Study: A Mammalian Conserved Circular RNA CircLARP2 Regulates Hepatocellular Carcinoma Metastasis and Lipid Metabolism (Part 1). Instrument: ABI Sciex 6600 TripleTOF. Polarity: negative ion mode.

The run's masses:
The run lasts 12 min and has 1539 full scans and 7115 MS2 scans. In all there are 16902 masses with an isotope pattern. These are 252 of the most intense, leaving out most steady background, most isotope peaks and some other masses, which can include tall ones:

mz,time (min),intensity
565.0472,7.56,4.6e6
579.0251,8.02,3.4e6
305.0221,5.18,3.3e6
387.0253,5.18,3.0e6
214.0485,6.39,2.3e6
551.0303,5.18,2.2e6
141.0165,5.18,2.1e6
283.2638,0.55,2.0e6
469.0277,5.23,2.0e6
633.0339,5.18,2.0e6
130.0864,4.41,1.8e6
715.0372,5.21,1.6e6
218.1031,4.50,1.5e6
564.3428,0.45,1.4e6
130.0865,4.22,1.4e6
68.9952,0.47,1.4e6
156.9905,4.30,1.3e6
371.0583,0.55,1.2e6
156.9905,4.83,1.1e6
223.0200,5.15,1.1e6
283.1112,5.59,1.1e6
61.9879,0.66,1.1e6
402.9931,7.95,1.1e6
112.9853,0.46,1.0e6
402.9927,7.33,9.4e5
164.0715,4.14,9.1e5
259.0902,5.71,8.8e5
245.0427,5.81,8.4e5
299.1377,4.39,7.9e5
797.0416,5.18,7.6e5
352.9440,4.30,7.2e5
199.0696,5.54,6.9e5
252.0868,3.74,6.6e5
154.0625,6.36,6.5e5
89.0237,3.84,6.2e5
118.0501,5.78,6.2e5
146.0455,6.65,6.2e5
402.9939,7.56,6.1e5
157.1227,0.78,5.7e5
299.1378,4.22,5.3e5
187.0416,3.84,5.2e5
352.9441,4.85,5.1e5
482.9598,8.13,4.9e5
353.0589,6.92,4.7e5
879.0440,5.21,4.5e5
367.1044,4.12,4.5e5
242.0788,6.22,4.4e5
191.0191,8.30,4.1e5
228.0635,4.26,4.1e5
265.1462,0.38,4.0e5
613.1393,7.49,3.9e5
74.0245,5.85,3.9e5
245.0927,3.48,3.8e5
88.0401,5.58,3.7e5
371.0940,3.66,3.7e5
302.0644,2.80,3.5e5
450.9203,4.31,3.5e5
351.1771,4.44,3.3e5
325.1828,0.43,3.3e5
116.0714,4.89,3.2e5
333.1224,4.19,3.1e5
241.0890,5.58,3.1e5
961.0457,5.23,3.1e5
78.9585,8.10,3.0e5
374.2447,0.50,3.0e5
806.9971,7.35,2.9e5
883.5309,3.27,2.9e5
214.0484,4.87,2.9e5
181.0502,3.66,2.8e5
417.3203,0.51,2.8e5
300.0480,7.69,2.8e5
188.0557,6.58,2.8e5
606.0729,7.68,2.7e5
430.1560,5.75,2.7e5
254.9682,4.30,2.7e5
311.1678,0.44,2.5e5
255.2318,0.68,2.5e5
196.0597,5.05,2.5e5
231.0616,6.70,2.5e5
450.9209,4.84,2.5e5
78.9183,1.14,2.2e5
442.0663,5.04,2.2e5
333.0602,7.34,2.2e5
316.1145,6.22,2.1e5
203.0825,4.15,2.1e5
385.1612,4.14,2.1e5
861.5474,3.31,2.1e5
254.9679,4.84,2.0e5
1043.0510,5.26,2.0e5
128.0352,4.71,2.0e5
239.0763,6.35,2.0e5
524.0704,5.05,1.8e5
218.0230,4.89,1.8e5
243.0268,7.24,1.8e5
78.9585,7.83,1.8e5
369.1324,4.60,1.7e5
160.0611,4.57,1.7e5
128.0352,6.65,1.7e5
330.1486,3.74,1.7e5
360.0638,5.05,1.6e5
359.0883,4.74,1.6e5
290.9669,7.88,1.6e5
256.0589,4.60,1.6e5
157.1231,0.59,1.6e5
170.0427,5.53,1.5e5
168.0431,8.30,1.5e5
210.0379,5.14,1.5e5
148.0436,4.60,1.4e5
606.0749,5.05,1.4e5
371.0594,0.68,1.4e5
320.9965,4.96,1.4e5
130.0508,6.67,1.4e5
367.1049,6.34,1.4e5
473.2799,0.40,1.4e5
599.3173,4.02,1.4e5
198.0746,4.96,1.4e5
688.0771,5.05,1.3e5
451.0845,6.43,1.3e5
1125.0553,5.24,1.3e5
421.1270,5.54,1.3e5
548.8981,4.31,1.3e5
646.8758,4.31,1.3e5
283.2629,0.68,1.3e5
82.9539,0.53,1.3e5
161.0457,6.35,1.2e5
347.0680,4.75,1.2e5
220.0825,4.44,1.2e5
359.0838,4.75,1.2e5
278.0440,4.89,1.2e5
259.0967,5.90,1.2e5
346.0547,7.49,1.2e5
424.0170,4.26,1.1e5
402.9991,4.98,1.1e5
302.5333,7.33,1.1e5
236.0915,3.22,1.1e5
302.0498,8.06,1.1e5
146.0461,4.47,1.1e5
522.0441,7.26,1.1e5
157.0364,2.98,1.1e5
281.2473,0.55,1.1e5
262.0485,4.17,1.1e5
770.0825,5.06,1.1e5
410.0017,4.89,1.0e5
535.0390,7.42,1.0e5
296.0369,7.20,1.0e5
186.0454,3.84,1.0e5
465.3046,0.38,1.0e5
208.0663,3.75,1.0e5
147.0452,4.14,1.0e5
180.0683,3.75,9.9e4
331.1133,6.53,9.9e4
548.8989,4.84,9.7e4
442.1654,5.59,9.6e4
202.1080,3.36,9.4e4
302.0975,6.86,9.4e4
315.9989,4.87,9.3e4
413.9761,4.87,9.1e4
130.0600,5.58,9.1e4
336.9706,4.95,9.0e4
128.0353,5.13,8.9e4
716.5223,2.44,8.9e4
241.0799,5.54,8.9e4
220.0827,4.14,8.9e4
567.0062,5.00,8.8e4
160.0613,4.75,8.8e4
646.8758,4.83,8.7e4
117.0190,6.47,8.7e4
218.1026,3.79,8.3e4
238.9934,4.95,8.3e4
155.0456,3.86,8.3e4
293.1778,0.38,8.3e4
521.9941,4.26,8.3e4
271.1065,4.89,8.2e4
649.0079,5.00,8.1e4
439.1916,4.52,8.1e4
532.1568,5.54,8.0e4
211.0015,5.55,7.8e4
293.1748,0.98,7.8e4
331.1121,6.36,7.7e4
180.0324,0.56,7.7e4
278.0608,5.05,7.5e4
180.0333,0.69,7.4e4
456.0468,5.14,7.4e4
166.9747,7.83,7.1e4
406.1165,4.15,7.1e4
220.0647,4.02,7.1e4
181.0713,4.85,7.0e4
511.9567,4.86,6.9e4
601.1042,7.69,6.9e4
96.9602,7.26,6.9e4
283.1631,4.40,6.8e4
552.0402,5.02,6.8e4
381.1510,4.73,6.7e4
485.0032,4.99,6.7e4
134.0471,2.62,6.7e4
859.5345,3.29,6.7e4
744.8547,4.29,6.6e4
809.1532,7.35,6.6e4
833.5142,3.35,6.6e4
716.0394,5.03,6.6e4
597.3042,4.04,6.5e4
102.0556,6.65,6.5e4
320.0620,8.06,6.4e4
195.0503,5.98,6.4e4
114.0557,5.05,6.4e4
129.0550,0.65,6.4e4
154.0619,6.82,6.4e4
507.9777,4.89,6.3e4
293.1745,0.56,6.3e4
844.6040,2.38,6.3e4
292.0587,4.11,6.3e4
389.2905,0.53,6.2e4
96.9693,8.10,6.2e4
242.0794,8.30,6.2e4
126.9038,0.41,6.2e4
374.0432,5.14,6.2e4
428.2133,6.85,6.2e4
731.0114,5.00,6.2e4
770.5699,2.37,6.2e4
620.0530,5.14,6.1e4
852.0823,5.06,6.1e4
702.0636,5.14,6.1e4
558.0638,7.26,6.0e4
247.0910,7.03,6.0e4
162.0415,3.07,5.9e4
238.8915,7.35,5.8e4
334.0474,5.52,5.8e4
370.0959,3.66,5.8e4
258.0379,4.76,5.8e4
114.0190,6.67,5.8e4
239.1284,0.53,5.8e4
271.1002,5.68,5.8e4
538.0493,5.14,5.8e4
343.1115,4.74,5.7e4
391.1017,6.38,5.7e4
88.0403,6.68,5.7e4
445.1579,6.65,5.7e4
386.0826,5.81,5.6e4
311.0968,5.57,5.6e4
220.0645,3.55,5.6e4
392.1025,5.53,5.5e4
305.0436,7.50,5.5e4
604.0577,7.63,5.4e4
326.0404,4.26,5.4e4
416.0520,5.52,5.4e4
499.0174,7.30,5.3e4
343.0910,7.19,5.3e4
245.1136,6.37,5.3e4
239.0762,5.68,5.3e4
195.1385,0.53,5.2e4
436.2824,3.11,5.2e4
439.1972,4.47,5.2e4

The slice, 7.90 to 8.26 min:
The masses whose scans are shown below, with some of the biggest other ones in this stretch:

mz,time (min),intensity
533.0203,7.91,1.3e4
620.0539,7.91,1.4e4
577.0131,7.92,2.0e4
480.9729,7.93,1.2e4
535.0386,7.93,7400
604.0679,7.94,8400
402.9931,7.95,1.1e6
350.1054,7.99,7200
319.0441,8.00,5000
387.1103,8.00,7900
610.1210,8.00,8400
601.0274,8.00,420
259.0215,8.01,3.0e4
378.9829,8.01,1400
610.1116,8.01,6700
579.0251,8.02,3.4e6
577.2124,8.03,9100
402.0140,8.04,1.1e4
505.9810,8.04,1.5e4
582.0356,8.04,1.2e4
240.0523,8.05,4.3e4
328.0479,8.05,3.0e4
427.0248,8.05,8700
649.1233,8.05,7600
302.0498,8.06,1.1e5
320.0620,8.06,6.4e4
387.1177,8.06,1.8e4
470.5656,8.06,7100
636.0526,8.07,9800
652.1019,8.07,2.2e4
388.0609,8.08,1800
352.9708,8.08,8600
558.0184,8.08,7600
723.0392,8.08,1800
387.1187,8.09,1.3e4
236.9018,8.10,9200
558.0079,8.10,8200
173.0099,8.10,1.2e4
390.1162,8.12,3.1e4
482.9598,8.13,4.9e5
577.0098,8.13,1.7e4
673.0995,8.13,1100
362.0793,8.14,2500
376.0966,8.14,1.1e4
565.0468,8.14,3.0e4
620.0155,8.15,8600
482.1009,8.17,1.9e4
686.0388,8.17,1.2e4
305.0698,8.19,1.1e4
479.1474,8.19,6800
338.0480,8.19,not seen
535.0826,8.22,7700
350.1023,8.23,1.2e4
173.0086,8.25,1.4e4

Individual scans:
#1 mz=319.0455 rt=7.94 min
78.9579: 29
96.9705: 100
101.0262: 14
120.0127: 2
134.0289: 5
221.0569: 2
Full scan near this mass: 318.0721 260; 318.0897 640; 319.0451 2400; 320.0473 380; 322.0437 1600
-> Ion formula C8H16O11P-; adduct and structure open. Confidence 1.00.
Peak formulas, by exact mass:
96.9705 H2O4P-
78.9579 O3P-

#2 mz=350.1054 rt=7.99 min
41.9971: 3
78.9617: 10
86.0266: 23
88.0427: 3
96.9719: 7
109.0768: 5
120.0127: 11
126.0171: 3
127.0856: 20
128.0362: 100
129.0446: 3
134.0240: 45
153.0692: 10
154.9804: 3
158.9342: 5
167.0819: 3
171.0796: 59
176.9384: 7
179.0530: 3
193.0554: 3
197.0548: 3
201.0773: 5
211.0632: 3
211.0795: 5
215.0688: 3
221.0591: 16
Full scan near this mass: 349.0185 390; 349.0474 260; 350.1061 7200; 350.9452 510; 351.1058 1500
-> C12H20N3O7S-; most likely C12H21N3O7S as [M-H]-. No structure assigned. Confidence 0.97.
Peak formulas, by exact mass:
221.0591 C7H13N2O4S-
211.0795 C11H15O2S-
201.0773 C9H13O5-
153.0692 C4H13N2O2S-
134.0240 C7H4NO2-
128.0362 C5H6NO3-
120.0127 C3H6NO2S-
109.0768 C6H9N2-

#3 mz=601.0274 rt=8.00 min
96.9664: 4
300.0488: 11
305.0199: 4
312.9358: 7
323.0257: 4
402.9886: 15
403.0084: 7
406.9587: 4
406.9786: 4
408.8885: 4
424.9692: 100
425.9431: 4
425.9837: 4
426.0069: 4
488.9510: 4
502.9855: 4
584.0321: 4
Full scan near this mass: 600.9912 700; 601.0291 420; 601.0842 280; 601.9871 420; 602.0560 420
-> Likely inorganic or metal-containing ion. Confidence 0.65. The spectrum may be mixed.

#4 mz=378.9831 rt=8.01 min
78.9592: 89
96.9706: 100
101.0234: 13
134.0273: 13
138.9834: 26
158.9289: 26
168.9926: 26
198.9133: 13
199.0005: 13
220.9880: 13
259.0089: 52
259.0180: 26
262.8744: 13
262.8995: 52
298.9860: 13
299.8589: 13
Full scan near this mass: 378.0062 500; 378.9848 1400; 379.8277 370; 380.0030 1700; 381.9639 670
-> C6H14NaO13P2-; most likely C6H16O13P2 as [M+Na-2H]-. No structure assigned. Another ion of the same compound would help confirm this. Confidence 0.85.
Peak formulas, by exact mass:
259.0180 C4H13NaO9P-
96.9706 H2O4P-
78.9592 O3P-

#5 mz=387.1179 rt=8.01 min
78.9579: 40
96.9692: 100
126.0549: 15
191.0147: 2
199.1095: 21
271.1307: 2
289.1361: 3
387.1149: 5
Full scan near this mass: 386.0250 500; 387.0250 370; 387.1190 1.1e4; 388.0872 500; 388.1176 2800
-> C12H24N2O10P-; most likely C12H25N2O10P as [M-H]-. No structure assigned. Confidence 0.97.
Peak formulas, by exact mass:
387.1149 precursor
126.0549 C6H8NO2-
96.9692 H2O4P-
78.9579 O3P-

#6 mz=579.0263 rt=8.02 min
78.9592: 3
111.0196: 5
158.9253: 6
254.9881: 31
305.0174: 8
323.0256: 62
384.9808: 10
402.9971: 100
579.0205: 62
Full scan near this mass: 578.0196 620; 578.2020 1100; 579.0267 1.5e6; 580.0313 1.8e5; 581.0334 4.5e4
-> Putatively Uridine 5'-diphosphoglucuronic acid (C15H22N2O18P2, [M-H]-): O=C(O)C1OC(OP(=O)(O)OP(=O)(O)OCC2OC(n3ccc(=O)[nH]c3=O)C(O)C2O)C(O)C(O)C1O Isomers are not excluded.
Peak formulas, by exact mass:
579.0205 precursor
111.0196 C4H3N2O2-
78.9592 O3P-

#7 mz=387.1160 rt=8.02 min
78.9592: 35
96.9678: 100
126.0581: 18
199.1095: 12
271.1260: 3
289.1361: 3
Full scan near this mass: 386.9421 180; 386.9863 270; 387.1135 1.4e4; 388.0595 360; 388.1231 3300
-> C12H24N2O10P-; most likely C12H25N2O10P as [M-H]-. No structure assigned. Much of the strong signal is not assigned to this ion.

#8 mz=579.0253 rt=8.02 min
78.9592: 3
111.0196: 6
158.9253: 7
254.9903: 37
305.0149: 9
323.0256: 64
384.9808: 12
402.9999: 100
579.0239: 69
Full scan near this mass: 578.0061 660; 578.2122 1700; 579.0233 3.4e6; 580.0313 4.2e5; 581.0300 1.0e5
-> Uridine 5'-diphosphoglucuronic acid, C15H22N2O18P2, [M-H]-, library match (level 2). SMILES O=C(O)C1OC(OP(=O)(O)OP(=O)(O)OCC2OC(n3ccc(=O)[nH]c3=O)C(O)C2O)C(O)C(O)C1O A positional isomer or stereoisomer could give the same spectrum.
Peak formulas, by exact mass:
579.0239 precursor
111.0196 C4H3N2O2-
78.9592 O3P-

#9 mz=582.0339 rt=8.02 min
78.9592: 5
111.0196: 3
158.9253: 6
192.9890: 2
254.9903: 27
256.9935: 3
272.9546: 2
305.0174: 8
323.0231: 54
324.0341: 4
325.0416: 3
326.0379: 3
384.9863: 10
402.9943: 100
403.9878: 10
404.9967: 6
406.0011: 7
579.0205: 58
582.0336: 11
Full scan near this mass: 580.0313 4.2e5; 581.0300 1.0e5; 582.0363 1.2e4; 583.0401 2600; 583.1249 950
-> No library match. Formula: undetermined.

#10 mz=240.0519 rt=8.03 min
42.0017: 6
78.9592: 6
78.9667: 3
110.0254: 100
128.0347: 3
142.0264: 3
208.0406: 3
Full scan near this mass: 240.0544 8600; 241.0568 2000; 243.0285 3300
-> Ion formula C10H10NO6-; adduct and structure open. Confidence 0.99.
Peak formulas, by exact mass:
110.0254 C5H4NO2-

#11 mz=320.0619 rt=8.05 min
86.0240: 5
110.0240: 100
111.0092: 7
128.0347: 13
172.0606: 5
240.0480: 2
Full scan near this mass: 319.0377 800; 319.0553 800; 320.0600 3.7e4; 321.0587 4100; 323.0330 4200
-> C11H14NO10-; most likely C11H15NO10 as [M-H]-. No structure assigned. Confidence 0.99.
Peak formulas, by exact mass:
172.0606 C7H10NO4-
128.0347 C5H6NO3-
111.0092 C5H3O3-
110.0240 C5H4NO2-
86.0240 C3H4NO2-
Chance of each structure for C11H15NO10 [M-H]-:
O=C(O)CCC(NC(=O)CC(O)(CC(=O)O)C(=O)O)C(=O)O 47%
O=C(O)CCC(NC(=O)C(O)(CC(=O)O)CC(=O)O)C(=O)O 30%
none of these 23%

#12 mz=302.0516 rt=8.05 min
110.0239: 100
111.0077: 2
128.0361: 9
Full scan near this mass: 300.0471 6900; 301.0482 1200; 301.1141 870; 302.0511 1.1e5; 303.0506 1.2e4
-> C11H12NO9-; most likely C11H13NO9 as [M-H]-. No structure assigned. Confidence 0.96. Class: Carboxylic acids and derivatives.
Peak formulas, by exact mass:
128.0361 C5H6NO3-
110.0239 C5H4NO2-
Chance of each structure for C11H13NO9 [M-H]-:
O=C(O)CCC(C(=O)O)N1C(=O)CC(O)(CC(=O)O)C1=O 12%
O=C(O)C=C(CC(=O)NC(CCC(=O)O)C(=O)O)C(=O)O (in silico) 11%
none of these 77%

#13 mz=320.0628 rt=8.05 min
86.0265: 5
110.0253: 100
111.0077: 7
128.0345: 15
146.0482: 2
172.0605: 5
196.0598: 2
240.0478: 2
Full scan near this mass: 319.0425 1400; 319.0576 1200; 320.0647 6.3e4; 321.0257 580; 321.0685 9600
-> C11H14NO10-; most likely C11H15NO10 as [M-H]-. No structure assigned. Confidence 1.00.
Peak formulas, by exact mass:
172.0605 C7H10NO4-
128.0345 C5H6NO3-
111.0077 C5H3O3-
110.0253 C5H4NO2-
Chance of each structure for C11H15NO10 [M-H]-:
O=C(O)CCC(NC(=O)CC(O)(CC(=O)O)C(=O)O)C(=O)O 47%
O=C(O)CCC(NC(=O)C(O)(CC(=O)O)CC(=O)O)C(=O)O 30%
none of these 23%

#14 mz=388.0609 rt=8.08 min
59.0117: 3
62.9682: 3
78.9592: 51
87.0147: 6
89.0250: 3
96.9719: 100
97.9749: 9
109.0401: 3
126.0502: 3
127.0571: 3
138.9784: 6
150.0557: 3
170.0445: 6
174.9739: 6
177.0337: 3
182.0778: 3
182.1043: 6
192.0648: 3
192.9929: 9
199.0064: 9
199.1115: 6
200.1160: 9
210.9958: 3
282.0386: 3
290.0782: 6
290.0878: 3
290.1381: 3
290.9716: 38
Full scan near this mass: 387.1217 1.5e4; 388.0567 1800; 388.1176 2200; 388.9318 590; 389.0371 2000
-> C11H19NO12P-; most likely C11H20NO12P as [M-H]-. No structure assigned. Confidence 0.91.
Peak formulas, by exact mass:
182.1043 C6H16NO5-
170.0445 C7H8NO4-
78.9592 O3P-
Chance of each structure for C11H20NO12P [M-H]-:
5-N-Acetyl-9-O-phospho-neuraminic acid, CC(=O)NC1C(O)CC(O)(C(=O)O)OC1C(O)C(O)COP(=O)(O)O 41%
CC(=O)NC1C(O)CC(OP(=O)(O)O)(C(=O)O)OC1C(O)C(O)CO 9%
CC(=O)NC(C(O)CC(=O)C(=O)O)C(O)C(O)C(O)COP(=O)(O)O 4%
CC(=O)C1C(O)C(N)C(C(O)C(O)COP(=O)(O)O)OC1(O)C(=O)O 3%
none of these 43%

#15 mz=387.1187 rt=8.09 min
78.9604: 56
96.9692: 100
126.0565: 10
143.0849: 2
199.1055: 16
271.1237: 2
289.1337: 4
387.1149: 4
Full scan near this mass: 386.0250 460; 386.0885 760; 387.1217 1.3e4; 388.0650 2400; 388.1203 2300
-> C12H24N2O10P-; most likely C12H25N2O10P as [M-H]-. No structure assigned. Confidence 0.97.
Peak formulas, by exact mass:
387.1149 precursor
126.0565 C6H8NO2-
96.9692 H2O4P-
78.9604 O3P-

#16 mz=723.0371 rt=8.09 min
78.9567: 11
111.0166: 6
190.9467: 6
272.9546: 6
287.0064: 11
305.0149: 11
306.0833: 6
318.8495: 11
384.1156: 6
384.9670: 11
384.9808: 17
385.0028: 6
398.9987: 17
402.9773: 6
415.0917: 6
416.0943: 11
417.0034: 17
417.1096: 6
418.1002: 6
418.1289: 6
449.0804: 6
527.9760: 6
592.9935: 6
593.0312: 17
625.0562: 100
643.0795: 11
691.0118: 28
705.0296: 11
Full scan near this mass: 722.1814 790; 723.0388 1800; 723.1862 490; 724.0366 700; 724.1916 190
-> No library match. Formula: undetermined. Precursor loses H2O to 705.0296, CH4O to 691.0118.

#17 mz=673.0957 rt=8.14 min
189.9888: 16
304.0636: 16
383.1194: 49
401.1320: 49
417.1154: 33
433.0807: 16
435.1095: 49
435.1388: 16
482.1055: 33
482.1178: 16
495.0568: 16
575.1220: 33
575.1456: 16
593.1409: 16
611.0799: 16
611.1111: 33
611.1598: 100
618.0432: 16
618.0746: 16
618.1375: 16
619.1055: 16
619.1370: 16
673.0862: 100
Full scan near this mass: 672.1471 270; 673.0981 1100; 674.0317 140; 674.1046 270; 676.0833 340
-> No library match. Formula: undetermined. Precursor loses SO3 to 593.1409, H3PO4 to 575.1220.

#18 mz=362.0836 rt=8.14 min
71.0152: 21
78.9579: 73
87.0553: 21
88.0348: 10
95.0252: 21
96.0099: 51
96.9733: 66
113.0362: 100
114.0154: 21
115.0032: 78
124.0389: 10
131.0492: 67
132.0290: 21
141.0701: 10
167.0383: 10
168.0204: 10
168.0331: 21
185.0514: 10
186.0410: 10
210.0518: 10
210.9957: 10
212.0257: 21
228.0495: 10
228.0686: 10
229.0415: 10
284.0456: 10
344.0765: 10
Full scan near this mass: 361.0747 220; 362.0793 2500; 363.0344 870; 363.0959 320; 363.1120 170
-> C12H16N3O10-; most likely C12H17N3O10 as [M-H]-. No structure assigned. Confidence 0.91.
Peak formulas, by exact mass:
344.0765 C12H14N3O9- loss of H2O
210.0518 C8H8N3O4-
186.0410 C7H8NO5-
141.0701 C11H9-
132.0290 C4H6NO4-
115.0032 C4H3O4-
113.0362 C4H5N2O2-
96.0099 C4H2NO2-
95.0252 C4H3N2O-
87.0553 C3H7N2O-
71.0152 C3H3O2-
Chance of each structure for C12H17N3O10 [M-H]-:
Asp-Asp-Asp, NC(CC(=O)O)C(=O)NC(CC(=O)O)C(=O)NC(CC(=O)O)C(=O)O 46%
none of these 54%

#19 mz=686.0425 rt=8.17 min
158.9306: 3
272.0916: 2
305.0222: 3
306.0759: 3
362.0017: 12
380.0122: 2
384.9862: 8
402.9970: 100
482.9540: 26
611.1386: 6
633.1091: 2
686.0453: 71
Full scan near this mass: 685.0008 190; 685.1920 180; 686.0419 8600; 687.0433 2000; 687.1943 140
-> C17H27N3O20P3-; most likely C17H28N3O20P3 as [M-H]-. No structure assigned. Confidence 0.97.
Chance of each structure for C17H28N3O20P3 [M-H]-:
CC(=O)NC1C(OP(=O)(O)OP(=O)(O)OCC2OC(n3ccc(=O)[nH]c3=O)C(O)C2O)OC(CO)C(O)C1OP(=O)(O)O 16%
CC(=O)NC1C(OP(=O)(O)OP(=O)(O)OP(=O)(O)OCC2OC(n3ccc(=O)[nH]c3=O)C(O)C2O)OC(CO)C(O)C1O (in silico) 15%
CC(=O)NC1C(OP(=O)(O)OP(=O)(O)OCC2OC(n3ccc(=O)[nH]c3=O)C(O)C2O)OC(COP(=O)(O)O)C(O)C1O 6%
none of these 63%

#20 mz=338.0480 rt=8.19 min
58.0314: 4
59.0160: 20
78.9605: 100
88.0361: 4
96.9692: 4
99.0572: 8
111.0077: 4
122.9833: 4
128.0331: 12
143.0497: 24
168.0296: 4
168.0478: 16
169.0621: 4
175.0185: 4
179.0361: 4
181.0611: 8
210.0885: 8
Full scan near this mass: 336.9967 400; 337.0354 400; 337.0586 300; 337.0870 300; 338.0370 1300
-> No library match. Formula candidates: C13H13ClN5O2S- 0.16. By mass alone: 99.0572 C4H7N2O-.

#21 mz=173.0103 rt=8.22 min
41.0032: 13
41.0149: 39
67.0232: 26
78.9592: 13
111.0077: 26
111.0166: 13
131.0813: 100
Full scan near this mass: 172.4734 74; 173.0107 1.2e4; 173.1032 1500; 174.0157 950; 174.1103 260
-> Ion formula C6H5O6-; adduct and structure open. This scan alone may not settle the call. Much of the strong signal is not assigned to this ion.

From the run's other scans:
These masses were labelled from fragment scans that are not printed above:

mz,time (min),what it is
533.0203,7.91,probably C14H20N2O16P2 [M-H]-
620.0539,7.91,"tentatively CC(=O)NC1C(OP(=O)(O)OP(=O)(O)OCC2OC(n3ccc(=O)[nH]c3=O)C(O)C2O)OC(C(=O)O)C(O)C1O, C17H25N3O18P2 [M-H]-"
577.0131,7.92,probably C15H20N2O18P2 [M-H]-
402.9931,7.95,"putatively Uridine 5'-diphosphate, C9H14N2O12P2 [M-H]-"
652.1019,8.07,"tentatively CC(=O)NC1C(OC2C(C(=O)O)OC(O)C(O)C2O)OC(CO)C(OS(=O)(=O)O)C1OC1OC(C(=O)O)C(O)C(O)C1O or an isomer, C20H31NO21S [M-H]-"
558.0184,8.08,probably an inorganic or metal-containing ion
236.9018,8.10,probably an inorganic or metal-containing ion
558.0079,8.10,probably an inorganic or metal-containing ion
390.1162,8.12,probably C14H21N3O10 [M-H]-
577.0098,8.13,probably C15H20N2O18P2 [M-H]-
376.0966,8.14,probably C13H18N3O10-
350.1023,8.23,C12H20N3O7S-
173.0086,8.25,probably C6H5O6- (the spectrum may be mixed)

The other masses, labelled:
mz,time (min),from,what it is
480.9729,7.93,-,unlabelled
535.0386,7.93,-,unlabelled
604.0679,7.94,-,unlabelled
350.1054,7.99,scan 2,probably C12H21N3O7S [M-H]-
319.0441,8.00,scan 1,C8H16O11P-
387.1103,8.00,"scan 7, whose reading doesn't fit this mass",unlabelled
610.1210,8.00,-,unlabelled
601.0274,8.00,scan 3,probably an inorganic or metal-containing ion
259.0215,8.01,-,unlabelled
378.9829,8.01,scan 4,probably C6H16O13P2 [M+Na-2H]-
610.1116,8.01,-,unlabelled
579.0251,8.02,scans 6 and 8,"putatively Uridine 5'-diphosphoglucuronic acid or an isomer, C15H22N2O18P2 [M-H]-"
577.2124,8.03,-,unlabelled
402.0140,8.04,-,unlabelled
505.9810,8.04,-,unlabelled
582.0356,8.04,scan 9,unlabelled
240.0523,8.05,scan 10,C10H10NO6-
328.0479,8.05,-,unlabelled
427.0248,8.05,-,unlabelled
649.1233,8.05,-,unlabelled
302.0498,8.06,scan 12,probably C11H13NO9 [M-H]-
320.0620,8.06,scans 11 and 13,probably C11H15NO10 [M-H]-
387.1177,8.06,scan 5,probably C12H25N2O10P [M-H]-
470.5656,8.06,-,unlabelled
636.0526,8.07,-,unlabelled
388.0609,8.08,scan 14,probably C11H20NO12P [M-H]-
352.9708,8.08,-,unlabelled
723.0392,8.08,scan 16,unlabelled
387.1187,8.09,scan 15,probably C12H25N2O10P [M-H]-
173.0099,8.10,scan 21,probably C6H5O6- (the spectrum may be mixed)
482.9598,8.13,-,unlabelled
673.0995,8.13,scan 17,unlabelled
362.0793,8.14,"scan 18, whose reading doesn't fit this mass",unlabelled
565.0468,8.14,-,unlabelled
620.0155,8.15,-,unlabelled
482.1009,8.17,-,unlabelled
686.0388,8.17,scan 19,probably C17H28N3O20P3 [M-H]-
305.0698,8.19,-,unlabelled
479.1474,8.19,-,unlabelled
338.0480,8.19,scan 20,unlabelled
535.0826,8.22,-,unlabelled